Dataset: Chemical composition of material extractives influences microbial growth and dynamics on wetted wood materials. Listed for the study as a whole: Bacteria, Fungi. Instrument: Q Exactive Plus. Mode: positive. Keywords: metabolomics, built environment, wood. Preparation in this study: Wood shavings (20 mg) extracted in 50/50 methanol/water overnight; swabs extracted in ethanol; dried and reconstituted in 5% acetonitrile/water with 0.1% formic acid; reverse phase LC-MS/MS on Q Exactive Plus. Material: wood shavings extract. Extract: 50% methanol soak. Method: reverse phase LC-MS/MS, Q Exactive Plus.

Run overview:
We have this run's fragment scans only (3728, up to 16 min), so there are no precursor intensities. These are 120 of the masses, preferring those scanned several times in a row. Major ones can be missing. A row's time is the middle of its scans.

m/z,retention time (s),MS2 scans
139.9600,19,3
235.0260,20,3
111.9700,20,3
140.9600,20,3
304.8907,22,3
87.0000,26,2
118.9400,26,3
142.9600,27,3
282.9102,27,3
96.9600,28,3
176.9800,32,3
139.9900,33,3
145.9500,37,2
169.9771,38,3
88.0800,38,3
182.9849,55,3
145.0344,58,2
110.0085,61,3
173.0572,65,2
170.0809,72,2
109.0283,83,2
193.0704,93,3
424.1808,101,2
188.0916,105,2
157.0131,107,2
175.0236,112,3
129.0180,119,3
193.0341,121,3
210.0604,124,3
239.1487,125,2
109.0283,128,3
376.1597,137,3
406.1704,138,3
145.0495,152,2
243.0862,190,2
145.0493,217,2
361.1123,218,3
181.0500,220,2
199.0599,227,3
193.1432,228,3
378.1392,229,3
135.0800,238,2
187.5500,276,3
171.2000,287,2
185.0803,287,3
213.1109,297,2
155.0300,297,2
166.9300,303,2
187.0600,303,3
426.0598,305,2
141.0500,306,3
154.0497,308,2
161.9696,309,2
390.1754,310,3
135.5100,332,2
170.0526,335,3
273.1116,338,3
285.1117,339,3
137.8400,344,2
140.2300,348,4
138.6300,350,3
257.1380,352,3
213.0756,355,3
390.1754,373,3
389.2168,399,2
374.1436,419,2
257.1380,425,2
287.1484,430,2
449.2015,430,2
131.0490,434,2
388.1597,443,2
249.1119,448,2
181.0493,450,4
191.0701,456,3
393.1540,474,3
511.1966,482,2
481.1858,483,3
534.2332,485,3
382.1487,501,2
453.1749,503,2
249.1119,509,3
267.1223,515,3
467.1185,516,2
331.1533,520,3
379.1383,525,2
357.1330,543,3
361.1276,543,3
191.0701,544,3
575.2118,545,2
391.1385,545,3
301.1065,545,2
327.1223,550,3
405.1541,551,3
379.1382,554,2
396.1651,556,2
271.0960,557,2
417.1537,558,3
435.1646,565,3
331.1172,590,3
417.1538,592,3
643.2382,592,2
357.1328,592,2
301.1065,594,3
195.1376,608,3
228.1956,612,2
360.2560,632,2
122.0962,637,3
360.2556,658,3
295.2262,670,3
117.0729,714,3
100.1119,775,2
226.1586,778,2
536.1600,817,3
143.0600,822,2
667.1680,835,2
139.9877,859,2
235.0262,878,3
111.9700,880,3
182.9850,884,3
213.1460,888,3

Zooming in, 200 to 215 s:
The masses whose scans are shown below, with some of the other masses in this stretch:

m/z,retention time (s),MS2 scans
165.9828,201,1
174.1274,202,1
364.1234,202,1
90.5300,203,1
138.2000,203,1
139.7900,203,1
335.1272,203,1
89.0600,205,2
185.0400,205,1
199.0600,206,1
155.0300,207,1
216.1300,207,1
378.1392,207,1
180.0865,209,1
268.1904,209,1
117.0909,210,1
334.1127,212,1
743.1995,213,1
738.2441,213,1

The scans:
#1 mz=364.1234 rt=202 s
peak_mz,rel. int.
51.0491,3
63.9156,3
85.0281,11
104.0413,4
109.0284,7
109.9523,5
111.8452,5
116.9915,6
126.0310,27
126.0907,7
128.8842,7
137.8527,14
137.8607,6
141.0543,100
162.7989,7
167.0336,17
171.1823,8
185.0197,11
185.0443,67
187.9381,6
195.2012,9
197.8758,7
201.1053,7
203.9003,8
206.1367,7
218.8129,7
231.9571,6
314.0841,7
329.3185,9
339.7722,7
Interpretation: Ion C14H22NO10+, likely [M+NH4]+ of C14H18O10; structure open.
Assigned peaks: 85.0281 = C4H5O2+; 109.0284 = C6H5O2+; 126.0310 = C6H6O3+•; 141.0543 = C7H9O3+; 167.0336 = C8H7O4+; 185.0443 = C8H9O5+

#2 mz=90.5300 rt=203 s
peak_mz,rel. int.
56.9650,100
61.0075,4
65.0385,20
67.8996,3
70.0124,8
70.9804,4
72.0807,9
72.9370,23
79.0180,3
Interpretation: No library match. No confident formula.

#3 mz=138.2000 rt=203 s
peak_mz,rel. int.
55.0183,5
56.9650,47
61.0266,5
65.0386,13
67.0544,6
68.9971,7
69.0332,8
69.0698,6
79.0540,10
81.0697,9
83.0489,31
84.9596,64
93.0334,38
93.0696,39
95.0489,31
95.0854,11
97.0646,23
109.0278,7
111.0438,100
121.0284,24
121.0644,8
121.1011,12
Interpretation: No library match. No confident formula.

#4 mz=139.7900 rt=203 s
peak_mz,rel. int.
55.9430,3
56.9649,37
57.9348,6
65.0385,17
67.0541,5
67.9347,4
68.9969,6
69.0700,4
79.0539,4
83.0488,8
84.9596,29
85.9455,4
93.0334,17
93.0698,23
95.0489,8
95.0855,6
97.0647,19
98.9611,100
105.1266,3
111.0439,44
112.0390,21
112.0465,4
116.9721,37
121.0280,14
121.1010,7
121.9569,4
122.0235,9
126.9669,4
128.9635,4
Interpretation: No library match. No confident formula.

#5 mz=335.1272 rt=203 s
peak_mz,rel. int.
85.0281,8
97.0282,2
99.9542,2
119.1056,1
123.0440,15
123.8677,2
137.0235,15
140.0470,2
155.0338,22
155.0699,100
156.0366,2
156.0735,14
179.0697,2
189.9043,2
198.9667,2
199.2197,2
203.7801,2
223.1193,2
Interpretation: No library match. Tentative formulas, best first: C13H23N2O6S+ 0.15. By mass alone: 123.0440 C7H7O2+, 85.0281 C4H5O2+.

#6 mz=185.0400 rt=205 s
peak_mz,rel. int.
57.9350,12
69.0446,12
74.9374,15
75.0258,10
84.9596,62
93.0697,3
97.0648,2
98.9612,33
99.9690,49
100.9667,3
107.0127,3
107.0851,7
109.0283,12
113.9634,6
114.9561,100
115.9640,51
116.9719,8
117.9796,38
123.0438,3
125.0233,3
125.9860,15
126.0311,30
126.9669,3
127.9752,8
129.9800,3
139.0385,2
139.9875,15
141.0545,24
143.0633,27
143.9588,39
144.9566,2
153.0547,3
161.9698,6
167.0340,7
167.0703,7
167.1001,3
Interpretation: Likely inorganic or metal-containing ion.

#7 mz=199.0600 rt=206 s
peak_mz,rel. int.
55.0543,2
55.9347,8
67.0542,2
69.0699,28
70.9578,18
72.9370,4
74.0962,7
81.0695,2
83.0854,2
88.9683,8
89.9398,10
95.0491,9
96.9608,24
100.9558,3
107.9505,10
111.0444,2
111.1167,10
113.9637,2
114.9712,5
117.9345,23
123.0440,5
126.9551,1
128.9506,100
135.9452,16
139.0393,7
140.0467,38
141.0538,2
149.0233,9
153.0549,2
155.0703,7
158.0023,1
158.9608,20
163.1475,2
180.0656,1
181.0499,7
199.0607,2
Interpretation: Ion C9H11O5+, likely [M+H]+ of C9H10O5; structure open. Much of the strong signal is not assigned to this ion.

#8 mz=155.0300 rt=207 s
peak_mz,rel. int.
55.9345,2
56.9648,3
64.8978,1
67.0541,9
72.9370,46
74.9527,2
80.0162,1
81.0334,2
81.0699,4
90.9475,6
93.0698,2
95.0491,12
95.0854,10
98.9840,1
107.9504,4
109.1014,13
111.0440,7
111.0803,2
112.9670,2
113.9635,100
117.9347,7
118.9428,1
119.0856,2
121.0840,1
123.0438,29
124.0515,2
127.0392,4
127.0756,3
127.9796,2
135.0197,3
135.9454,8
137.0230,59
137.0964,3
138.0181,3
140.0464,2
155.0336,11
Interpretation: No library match. No confident formula.

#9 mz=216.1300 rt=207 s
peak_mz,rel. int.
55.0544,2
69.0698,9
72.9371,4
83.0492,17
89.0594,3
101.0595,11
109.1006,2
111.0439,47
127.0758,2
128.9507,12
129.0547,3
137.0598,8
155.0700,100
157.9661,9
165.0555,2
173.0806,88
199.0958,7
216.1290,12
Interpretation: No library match. No confident formula.

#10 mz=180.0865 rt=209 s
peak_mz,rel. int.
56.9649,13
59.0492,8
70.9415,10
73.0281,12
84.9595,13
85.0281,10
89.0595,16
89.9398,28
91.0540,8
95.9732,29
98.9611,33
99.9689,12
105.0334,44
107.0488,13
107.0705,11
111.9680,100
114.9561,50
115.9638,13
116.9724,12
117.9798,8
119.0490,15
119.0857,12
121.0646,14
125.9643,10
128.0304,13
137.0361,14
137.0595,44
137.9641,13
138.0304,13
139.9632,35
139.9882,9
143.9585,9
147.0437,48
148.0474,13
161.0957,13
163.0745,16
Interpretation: Ion C6H14NO5+, likely [M+NH4]+ of C6H10O5; structure open. Much of the strong signal is not assigned to this ion.

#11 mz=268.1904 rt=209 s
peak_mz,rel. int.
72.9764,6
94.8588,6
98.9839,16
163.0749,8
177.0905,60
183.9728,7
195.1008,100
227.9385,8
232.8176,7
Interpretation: The ion is C15H26NO3+.
Assigned peaks: 195.1008 = C11H15O3+ (C4H11N lost)

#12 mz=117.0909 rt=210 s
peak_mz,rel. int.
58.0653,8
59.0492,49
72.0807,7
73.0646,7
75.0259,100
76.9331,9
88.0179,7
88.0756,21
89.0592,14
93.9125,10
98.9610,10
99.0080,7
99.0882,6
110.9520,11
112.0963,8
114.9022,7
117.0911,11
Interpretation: Ion C6H13O2+, likely [M+H]+ of C6H12O2; structure open.

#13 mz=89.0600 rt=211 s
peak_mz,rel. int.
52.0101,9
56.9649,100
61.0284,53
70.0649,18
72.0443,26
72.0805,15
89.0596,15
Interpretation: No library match. No confident formula. Mass differences fit C2H4 to 61.0284. By mass alone: 61.0284 C2H5O2+.

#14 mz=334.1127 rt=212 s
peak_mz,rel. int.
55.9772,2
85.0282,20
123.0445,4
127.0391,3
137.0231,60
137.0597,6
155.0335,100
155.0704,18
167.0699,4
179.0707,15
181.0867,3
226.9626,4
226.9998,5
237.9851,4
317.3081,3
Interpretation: The ion is C13H20NO9+.
Assigned peaks: 85.0282 = C4H5O2+; 137.0231 = C7H5O3+; 137.0597 = C8H9O2+; 155.0335 = C7H7O4+; 155.0704 = C8H11O3+; 167.0699 = C9H11O3+; 179.0707 = C10H11O3+

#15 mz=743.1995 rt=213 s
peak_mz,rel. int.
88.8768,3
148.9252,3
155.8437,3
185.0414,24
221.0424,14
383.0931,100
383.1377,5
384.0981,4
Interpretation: Ion formula probably C30H40NaO20+.
Assigned peaks: 185.0414 = C6H10NaO5+; 221.0424 = C9H10NaO5+; 383.0931 = C15H20NaO10+

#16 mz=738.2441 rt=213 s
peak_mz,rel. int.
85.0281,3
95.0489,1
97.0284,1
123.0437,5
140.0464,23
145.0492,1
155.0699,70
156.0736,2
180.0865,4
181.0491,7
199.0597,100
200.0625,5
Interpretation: Ion formula probably C30H44NO20+. This ion alone may not settle the call.
Assigned peaks: 123.0437 = C7H7O2+; 140.0464 = C7H8O3+•; 155.0699 = C8H11O3+; 181.0491 = C9H9O4+; 199.0597 = C9H11O5+

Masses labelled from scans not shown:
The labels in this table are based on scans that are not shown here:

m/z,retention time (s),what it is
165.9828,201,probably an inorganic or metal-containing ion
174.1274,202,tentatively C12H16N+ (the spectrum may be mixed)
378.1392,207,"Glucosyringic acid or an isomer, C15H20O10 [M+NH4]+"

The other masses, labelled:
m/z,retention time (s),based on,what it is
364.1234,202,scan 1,probably C14H18O10 [M+NH4]+
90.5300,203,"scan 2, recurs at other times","no label (perhaps background, or a peak's tail)"
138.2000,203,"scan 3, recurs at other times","no label (perhaps background, or a peak's tail)"
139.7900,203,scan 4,no label
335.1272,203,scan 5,no label
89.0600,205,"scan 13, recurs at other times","no label (perhaps background, or a peak's tail)"
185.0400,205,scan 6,probably an inorganic or metal-containing ion
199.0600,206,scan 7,probably C9H10O5 [M+H]+ (the spectrum may be mixed)
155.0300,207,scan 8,no label
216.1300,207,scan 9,no label
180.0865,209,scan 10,probably C6H10O5 [M+NH4]+ (the spectrum may be mixed)
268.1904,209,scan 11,C15H26NO3+
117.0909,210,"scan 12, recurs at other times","probably C6H12O2 [M+H]+ (perhaps background, or a peak's tail)"
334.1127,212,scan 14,C13H20NO9+
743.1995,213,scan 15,tentatively C30H40NaO20+
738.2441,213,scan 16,tentatively C30H44NO20+